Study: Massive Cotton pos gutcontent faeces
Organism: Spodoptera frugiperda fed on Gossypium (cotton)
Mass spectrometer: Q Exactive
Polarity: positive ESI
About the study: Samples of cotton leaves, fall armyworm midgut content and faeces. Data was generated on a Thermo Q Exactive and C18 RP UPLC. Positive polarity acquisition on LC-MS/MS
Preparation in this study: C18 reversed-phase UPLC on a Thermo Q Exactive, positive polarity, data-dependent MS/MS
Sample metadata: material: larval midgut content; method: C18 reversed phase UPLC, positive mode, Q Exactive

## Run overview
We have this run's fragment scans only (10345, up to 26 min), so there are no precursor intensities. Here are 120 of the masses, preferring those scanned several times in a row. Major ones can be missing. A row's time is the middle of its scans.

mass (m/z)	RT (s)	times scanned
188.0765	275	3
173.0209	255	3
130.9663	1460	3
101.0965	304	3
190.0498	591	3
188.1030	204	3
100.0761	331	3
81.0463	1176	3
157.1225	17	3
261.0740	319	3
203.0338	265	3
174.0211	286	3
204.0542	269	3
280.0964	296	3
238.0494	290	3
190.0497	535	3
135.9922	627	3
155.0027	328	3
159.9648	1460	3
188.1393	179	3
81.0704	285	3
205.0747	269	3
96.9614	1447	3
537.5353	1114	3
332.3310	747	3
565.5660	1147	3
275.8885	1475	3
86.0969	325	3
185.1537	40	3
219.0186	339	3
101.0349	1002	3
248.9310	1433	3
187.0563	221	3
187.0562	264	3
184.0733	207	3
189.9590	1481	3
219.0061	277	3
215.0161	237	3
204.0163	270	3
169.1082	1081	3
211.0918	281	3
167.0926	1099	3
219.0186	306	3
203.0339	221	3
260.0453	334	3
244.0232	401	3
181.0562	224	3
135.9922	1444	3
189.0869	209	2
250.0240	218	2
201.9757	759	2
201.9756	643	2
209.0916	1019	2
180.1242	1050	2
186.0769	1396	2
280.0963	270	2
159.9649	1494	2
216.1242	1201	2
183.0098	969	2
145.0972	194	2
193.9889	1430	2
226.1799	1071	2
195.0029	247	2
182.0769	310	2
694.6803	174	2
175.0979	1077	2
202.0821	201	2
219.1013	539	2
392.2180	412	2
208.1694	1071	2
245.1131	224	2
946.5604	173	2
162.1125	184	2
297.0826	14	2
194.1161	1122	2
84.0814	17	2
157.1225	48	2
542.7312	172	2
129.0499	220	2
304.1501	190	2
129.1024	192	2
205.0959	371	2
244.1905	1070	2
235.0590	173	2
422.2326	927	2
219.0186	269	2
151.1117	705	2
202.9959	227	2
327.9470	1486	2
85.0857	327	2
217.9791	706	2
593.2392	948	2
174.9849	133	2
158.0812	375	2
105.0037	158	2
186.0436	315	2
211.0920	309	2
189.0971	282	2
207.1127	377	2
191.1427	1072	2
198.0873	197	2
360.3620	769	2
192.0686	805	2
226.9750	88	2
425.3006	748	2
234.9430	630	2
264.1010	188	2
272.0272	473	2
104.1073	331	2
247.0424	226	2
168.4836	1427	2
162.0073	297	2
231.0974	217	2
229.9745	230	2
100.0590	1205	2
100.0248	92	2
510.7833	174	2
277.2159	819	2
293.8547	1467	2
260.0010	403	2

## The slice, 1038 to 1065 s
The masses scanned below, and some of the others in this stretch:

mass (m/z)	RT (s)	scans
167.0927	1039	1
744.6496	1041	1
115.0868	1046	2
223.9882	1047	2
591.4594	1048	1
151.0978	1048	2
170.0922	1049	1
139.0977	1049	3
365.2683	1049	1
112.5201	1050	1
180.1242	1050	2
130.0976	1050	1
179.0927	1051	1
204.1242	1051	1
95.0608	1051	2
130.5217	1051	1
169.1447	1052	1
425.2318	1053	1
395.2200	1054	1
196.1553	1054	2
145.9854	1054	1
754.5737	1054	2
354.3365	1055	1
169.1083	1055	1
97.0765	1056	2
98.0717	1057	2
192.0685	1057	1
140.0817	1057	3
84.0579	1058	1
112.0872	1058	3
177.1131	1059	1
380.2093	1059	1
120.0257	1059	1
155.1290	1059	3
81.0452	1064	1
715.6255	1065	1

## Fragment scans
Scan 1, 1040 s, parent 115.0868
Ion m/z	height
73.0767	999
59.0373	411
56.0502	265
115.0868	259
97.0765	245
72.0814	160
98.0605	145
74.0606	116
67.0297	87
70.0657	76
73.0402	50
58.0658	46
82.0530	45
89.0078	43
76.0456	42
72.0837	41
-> C5H11N2O+; most likely C5H10N2O as [M+H]+. No structure assigned.
Peak assignments:
56.0502 = C3H6N+ (C2H5NO lost)
58.0658 = C3H8N+ (C2H3NO lost)
67.0297 = C3H3N2+
70.0657 = C4H8N+ (CH3NO lost)
72.0814 = C4H10N+ (HNCO lost)
73.0402 = C2H5N2O+ (C3H6 lost)
73.0767 = C3H9N2+ (C2H2O lost)
74.0606 = C3H8NO+ (C2H3N lost)
97.0765 = C5H9N2+ (H2O lost)
98.0605 = C5H8NO+ (NH3 lost)
115.0868 = C5H11N2O+ (precursor)

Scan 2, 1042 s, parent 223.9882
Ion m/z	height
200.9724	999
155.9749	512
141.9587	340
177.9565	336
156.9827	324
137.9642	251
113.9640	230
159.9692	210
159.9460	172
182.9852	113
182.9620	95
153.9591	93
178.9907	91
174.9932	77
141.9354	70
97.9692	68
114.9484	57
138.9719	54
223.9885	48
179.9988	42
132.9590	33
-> Likely inorganic or metal-containing ion.

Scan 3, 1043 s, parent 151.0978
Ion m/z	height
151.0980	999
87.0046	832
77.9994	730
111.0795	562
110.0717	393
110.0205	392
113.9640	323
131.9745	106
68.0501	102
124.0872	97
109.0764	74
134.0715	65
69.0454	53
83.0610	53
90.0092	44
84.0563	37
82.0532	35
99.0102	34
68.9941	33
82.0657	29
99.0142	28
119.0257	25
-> Ion formula C7H11N4+; adduct and structure open. Some main peaks are unassigned, so the spectrum may be mixed.

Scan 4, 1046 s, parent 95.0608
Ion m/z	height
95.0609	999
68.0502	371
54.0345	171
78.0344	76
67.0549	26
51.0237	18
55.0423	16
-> Ion formula C5H7N2+; adduct and structure open. Class: Organonitrogen compounds.
Peak assignments:
51.0237 = C4H3+ (CH4N2 lost)
54.0345 = C3H4N+ (C2H3N lost)
68.0502 = C4H6N+ (HCN lost)
78.0344 = C5H4N+ (NH3 lost)
95.0609 = C5H7N2+ (precursor)

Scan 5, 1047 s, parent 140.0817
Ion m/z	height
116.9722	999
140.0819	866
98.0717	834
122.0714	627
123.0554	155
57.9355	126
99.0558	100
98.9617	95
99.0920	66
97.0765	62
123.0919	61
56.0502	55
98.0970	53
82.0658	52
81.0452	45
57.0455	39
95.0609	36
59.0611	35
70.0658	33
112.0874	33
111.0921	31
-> C6H10N3O+; most likely C6H9N3O as [M+H]+. No structure assigned.
Peak assignments:
56.0502 = C3H6N+ (C3H4N2O lost)
81.0452 = C4H5N2+ (C2H5NO lost)
82.0658 = C5H8N+ (CH2N2O lost)
97.0765 = C5H9N2+ (HNCO lost)
98.0717 = C4H8N3+ (C2H2O lost)
99.0558 = C4H7N2O+ (C2H3N lost)
122.0714 = C6H8N3+ (H2O lost)
123.0554 = C6H7N2O+ (NH3 lost)
140.0819 = C6H10N3O+ (precursor)

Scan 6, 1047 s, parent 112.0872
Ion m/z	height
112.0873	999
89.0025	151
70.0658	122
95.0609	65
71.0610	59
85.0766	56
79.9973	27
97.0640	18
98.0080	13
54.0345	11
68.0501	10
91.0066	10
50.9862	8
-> Ion formula C5H10N3+; adduct and structure open. Class: Azoles.
Peak assignments:
54.0345 = C3H4N+ (C2H6N2 lost)
68.0501 = C4H6N+ (CH4N2 lost)
70.0658 = C4H8N+ (CH2N2 lost)
71.0610 = C3H7N2+ (C2H3N lost)
85.0766 = C4H9N2+ (HCN lost)
95.0609 = C5H7N2+ (NH3 lost)
112.0873 = C5H10N3+ (precursor)

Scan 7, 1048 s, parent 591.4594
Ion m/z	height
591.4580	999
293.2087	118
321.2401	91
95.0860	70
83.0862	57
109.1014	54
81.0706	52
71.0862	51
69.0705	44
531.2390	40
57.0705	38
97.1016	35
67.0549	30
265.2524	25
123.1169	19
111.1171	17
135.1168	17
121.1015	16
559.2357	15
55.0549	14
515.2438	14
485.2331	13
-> By mass alone: 135.1168 C10H15+, 123.1169 C9H15+, 121.1015 C9H13+, 111.1171 C8H15+, 109.1014 C8H13+, 97.1016 C7H13+, 95.0860 C7H11+, 83.0862 C6H11+, 81.0706 C6H9+, 71.0862 C5H11+, 69.0705 C5H9+, 67.0549 C5H7+, 57.0705 C4H9+, 55.0549 C4H7+. Tentative formulas, best first: C34H64NaO6+, score 0.09.

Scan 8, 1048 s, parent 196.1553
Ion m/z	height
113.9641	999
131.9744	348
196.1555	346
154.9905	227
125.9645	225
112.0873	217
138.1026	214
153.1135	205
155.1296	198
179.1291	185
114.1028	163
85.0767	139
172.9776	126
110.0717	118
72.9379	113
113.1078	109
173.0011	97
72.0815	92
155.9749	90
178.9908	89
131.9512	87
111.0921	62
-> Best ion formula, uncertain: C9H18N5+.

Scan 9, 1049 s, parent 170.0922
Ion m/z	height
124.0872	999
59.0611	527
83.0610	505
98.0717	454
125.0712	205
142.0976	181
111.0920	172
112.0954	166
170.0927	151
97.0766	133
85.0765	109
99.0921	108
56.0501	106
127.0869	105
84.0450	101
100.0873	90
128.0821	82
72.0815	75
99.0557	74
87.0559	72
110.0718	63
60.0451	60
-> Ion formula C7H12N3O2+; adduct and structure open.
Peak assignments:
56.0501 = C3H6N+
59.0611 = C2H7N2+
60.0451 = C2H6NO+
72.0815 = C4H10N+ (C3H2N2O2 lost)
83.0610 = C4H7N2+ (C3H5NO2 lost)
84.0450 = C4H6NO+ (C3H6N2O lost)
85.0765 = C4H9N2+ (C3H3NO2 lost)
87.0559 = C3H7N2O+ (C4H5NO lost)
97.0766 = C5H9N2+ (C2H3NO2 lost)
98.0717 = C4H8N3+ (C3H4O2 lost)
99.0557 = C4H7N2O+ (C3H5NO lost)
99.0921 = C5H11N2+ (C2HNO2 lost)
100.0873 = C4H10N3+ (C3H2O2 lost)
110.0718 = C5H8N3+ (C2H4O2 lost)
111.0920 = C6H11N2+ (CHNO2 lost)
124.0872 = C6H10N3+ (CH2O2 lost)
125.0712 = C6H9N2O+ (CH3NO lost)
127.0869 = C6H11N2O+ (HNCO lost)
128.0821 = C5H10N3O+ (C2H2O lost)
142.0976 = C6H12N3O+ (CO lost)
170.0927 = C7H12N3O2+ (precursor)

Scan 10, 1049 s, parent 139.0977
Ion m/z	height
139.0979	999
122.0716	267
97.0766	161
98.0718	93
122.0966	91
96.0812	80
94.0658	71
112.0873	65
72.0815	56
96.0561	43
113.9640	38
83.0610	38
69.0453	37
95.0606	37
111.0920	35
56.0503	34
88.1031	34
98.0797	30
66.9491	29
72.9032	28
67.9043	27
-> Ion formula C6H11N4+; adduct and structure open.
Peak assignments:
56.0503 = C3H6N+ (C3H5N3 lost)
69.0453 = C3H5N2+ (C3H6N2 lost)
72.0815 = C4H10N+ (C2HN3 lost)
83.0610 = C4H7N2+ (C2H4N2 lost)
95.0606 = C5H7N2+ (CH4N2 lost)
96.0561 = C4H6N3+ (C2H5N lost)
97.0766 = C5H9N2+ (CH2N2 lost)
98.0718 = C4H8N3+ (C2H3N lost)
112.0873 = C5H10N3+ (HCN lost)
122.0716 = C6H8N3+ (NH3 lost)
139.0979 = C6H11N4+ (precursor)

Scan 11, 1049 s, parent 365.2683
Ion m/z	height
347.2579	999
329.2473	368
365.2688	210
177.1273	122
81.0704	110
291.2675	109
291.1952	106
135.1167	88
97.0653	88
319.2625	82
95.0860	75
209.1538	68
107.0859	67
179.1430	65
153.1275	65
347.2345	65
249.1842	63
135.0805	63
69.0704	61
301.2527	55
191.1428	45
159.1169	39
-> C22H37O4+; most likely C22H36O4 as [M+H]+. No structure assigned.

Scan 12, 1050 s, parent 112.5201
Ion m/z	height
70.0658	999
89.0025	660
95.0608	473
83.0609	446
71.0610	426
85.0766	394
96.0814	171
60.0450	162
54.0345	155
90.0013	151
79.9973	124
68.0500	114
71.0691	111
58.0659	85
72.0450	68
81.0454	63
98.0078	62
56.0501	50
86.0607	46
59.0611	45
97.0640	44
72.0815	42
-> Unassigned.

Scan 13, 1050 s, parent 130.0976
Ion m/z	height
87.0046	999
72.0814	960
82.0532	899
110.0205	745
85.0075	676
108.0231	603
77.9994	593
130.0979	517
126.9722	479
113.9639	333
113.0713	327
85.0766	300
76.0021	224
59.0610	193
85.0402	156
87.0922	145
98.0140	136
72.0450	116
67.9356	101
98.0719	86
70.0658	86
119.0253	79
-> Ion formula C5H12N3O+; adduct and structure open. Some main peaks are unassigned, so the spectrum may be mixed.

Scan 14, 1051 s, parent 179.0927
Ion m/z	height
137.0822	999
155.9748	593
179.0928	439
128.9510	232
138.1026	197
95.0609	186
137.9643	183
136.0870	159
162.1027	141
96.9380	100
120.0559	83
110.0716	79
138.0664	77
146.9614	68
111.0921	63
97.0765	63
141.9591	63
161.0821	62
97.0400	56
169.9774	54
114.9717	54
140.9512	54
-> Best ion formula, uncertain: C8H11N4O+.

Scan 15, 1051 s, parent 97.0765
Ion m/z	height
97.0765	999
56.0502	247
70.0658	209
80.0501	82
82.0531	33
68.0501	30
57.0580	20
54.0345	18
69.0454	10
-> Ion formula C5H9N2+; adduct and structure open.
Peak assignments:
54.0345 = C3H4N+ (C2H5N lost)
56.0502 = C3H6N+ (C2H3N lost)
68.0501 = C4H6N+ (CH3N lost)
70.0658 = C4H8N+ (HCN lost)
80.0501 = C5H6N+ (NH3 lost)
97.0765 = C5H9N2+ (precursor)

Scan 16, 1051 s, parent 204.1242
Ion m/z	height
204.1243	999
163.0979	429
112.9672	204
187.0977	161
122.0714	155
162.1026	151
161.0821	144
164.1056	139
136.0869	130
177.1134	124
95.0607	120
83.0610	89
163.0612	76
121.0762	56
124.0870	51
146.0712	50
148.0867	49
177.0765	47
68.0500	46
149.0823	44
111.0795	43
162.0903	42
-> Ion formula C10H14N5+; adduct and structure open.
Peak assignments:
68.0500 = C4H6N+
83.0610 = C4H7N2+
95.0607 = C5H7N2+
121.0762 = C7H9N2+ (C3H5N3 lost)
122.0714 = C6H8N3+ (C4H6N2 lost)
124.0870 = C6H10N3+ (C4H4N2 lost)
136.0869 = C7H10N3+ (C3H4N2 lost)
146.0712 = C8H8N3+ (C2H6N2 lost)
148.0867 = C8H10N3+ (C2H4N2 lost)
149.0823 = C7H9N4+ (C3H5N lost)
161.0821 = C8H9N4+ (C2H5N lost)
162.1026 = C9H12N3+ (CH2N2 lost)
163.0979 = C8H11N4+ (C2H3N lost)
164.1056 = C8H12N4+•
187.0977 = C10H11N4+ (NH3 lost)
204.1243 = C10H14N5+ (precursor)

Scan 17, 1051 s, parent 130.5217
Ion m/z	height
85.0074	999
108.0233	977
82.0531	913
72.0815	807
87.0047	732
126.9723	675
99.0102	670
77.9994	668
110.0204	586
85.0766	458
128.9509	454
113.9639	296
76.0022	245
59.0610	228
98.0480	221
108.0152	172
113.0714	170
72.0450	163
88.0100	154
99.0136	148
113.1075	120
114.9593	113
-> No annotation.

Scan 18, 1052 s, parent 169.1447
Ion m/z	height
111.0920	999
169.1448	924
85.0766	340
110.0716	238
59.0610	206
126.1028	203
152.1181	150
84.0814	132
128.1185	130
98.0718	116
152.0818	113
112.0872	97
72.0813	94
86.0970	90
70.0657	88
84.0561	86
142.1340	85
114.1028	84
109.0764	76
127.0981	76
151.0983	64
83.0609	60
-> Ion formula C8H17N4+; adduct and structure open.
Peak assignments:
59.0610 = C2H7N2+
70.0657 = C4H8N+ (C4H9N3 lost)
72.0813 = C4H10N+ (C4H7N3 lost)
83.0609 = C4H7N2+ (C4H10N2 lost)
84.0561 = C3H6N3+ (C5H11N lost)
84.0814 = C5H10N+ (C3H7N3 lost)
85.0766 = C4H9N2+ (C4H8N2 lost)
86.0970 = C5H12N+ (C3H5N3 lost)
98.0718 = C4H8N3+ (C4H9N lost)
109.0764 = C6H9N2+ (C2H8N2 lost)
110.0716 = C5H8N3+ (C3H9N lost)
111.0920 = C6H11N2+ (C2H6N2 lost)
112.0872 = C5H10N3+ (C3H7N lost)
114.1028 = C5H12N3+ (C3H5N lost)
126.1028 = C6H12N3+ (C2H5N lost)
127.0981 = C5H11N4+ (C3H6 lost)
128.1185 = C6H14N3+ (C2H3N lost)
142.1340 = C7H16N3+ (HCN lost)
152.1181 = C8H14N3+ (NH3 lost)
169.1448 = C8H17N4+ (precursor)

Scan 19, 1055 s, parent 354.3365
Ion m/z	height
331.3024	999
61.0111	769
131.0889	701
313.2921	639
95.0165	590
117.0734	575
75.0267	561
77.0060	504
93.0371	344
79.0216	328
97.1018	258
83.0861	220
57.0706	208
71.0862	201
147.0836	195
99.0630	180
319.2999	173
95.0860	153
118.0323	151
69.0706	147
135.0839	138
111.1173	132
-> Best ion formula, uncertain: C22H44NO2+. Another ion of the same compound would help confirm this. Some main peaks are unassigned, so the spectrum may be mixed.

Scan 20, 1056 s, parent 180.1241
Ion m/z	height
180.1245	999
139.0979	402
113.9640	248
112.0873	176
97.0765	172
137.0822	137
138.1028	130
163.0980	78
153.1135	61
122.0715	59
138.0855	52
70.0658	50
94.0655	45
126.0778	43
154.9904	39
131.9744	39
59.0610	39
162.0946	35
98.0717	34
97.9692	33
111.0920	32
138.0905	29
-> Ion formula C8H14N5+; adduct and structure open.
Peak assignments:
59.0610 = C2H7N2+
70.0658 = C4H8N+
94.0655 = C6H8N+ (C2H6N4 lost)
97.0765 = C5H9N2+ (C3H5N3 lost)
98.0717 = C4H8N3+ (C4H6N2 lost)
111.0920 = C6H11N2+ (C2H3N3 lost)
112.0873 = C5H10N3+ (C3H4N2 lost)
122.0715 = C6H8N3+ (C2H6N2 lost)
137.0822 = C6H9N4+ (C2H5N lost)
138.1028 = C7H12N3+ (CH2N2 lost)
139.0979 = C6H11N4+ (C2H3N lost)
153.1135 = C7H13N4+ (HCN lost)
163.0980 = C8H11N4+ (NH3 lost)
180.1245 = C8H14N5+ (precursor)

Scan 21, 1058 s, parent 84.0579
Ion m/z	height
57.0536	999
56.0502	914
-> C3H6N3+; most likely C3H5N3 as [M+H]+. No structure assigned.

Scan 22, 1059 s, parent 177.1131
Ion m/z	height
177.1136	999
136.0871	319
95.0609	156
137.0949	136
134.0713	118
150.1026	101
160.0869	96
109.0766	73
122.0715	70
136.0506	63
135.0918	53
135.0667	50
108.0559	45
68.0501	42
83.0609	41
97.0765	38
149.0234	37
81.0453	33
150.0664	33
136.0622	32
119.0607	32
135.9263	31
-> Ion formula C9H13N4+; adduct and structure open.
Peak assignments:
68.0501 = C4H6N+
81.0453 = C4H5N2+ (C5H8N2 lost)
83.0609 = C4H7N2+ (C5H6N2 lost)
95.0609 = C5H7N2+ (C4H6N2 lost)
97.0765 = C5H9N2+ (C4H4N2 lost)
108.0559 = C5H6N3+ (C4H7N lost)
109.0766 = C6H9N2+ (C3H4N2 lost)
119.0607 = C7H7N2+ (C2H6N2 lost)
122.0715 = C6H8N3+ (C3H5N lost)
134.0713 = C7H8N3+ (C2H5N lost)
135.0667 = C6H7N4+ (C3H6 lost)
135.0918 = C8H11N2+ (CH2N2 lost)
136.0871 = C7H10N3+ (C2H3N lost)
137.0949 = C7H11N3+•
150.1026 = C8H12N3+ (HCN lost)
160.0869 = C9H10N3+ (NH3 lost)
177.1136 = C9H13N4+ (precursor)

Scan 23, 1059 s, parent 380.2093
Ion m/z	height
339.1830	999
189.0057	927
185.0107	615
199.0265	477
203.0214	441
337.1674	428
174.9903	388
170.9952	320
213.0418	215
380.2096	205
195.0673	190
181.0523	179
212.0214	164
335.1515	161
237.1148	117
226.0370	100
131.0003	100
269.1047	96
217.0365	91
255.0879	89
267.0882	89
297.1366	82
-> Likely metal adduct ion.

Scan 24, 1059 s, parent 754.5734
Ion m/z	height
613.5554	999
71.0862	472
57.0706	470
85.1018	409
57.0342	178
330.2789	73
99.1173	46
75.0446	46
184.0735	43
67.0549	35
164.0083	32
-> Best ion formula, uncertain: C43H81NO7P+. Class: Glycerophospholipids.
Peak assignments:
57.0342 = C3H5O+
57.0706 = C4H9+
71.0862 = C5H11+
75.0446 = C3H7O2+
85.1018 = C6H13+
99.1173 = C7H15+
184.0735 = C5H15NO4P+
613.5554 = C41H73O3+

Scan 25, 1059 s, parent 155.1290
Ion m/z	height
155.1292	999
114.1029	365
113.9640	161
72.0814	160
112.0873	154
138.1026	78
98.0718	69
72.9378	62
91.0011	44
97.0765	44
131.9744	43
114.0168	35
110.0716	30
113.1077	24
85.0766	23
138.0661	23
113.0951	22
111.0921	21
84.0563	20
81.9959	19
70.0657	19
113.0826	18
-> Ion formula C7H15N4+; adduct and structure open.
Peak assignments:
70.0657 = C4H8N+ (C3H7N3 lost)
72.0814 = C4H10N+ (C3H5N3 lost)
84.0563 = C3H6N3+ (C4H9N lost)
85.0766 = C4H9N2+ (C3H6N2 lost)
97.0765 = C5H9N2+ (C2H6N2 lost)
98.0718 = C4H8N3+ (C3H7N lost)
110.0716 = C5H8N3+ (C2H7N lost)
111.0921 = C6H11N2+ (CH4N2 lost)
112.0873 = C5H10N3+ (C2H5N lost)
113.0826 = C4H9N4+ (C3H6 lost)
113.1077 = C6H13N2+ (CH2N2 lost)
114.1029 = C5H12N3+ (C2H3N lost)
138.1026 = C7H12N3+ (NH3 lost)
155.1292 = C7H15N4+ (precursor)

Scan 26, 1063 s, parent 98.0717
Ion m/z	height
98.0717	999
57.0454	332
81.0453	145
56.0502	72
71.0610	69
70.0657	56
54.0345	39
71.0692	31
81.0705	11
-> Best ion formula, uncertain: C4H8N3+.
Peak assignments:
54.0345 = C3H4N+ (CH4N2 lost)
56.0502 = C3H6N+ (CH2N2 lost)
57.0454 = C2H5N2+ (C2H3N lost)
71.0610 = C3H7N2+ (HCN lost)
81.0453 = C4H5N2+ (NH3 lost)
98.0717 = C4H8N3+ (precursor)

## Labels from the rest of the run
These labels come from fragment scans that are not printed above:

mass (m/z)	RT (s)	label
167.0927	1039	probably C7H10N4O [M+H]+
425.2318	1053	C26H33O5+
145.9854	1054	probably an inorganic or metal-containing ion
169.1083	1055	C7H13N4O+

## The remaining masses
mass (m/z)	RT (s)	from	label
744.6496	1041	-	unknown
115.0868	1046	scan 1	probably C5H10N2O [M+H]+
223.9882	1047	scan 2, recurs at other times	probably an inorganic or metal-containing ion (perhaps background, or a peak's tail)
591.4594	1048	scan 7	unknown
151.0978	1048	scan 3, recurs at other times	probably C7H11N4+ (the spectrum may be mixed) (perhaps background, or a peak's tail)
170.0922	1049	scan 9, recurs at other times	C7H12N3O2+ (perhaps background, or a peak's tail)
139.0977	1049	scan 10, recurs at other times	C6H11N4+ (perhaps background, or a peak's tail)
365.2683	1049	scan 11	probably C22H36O4 [M+H]+
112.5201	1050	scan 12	unknown
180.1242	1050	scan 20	C8H14N5+
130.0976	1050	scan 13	probably C5H12N3O+ (the spectrum may be mixed)
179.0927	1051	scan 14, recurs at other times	tentatively C8H11N4O+ (perhaps background, or a peak's tail)
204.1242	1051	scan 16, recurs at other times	C10H14N5+ (perhaps background, or a peak's tail)
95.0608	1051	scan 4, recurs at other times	C5H7N2+ (perhaps background, or a peak's tail)
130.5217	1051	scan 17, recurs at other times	unknown (perhaps background, or a peak's tail)
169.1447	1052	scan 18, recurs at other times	C8H17N4+ (perhaps background, or a peak's tail)
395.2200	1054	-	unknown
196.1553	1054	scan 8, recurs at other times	tentatively C9H18N5+ (perhaps background, or a peak's tail)
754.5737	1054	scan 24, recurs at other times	tentatively C43H81NO7P+ (perhaps background, or a peak's tail)
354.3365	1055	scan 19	tentatively C22H44NO2+ (the spectrum may be mixed)
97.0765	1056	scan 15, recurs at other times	C5H9N2+ (perhaps background, or a peak's tail)
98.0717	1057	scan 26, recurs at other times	tentatively C4H8N3+ (perhaps background, or a peak's tail)
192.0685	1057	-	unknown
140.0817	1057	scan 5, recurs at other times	probably C6H9N3O [M+H]+ (perhaps background, or a peak's tail)
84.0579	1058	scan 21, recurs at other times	probably C3H5N3 [M+H]+ (perhaps background, or a peak's tail)
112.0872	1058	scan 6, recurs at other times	C5H10N3+ (perhaps background, or a peak's tail)
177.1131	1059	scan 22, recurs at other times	C9H13N4+ (perhaps background, or a peak's tail)
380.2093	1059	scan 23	probably a metal adduct ion
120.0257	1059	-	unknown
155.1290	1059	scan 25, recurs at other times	C7H15N4+ (perhaps background, or a peak's tail)
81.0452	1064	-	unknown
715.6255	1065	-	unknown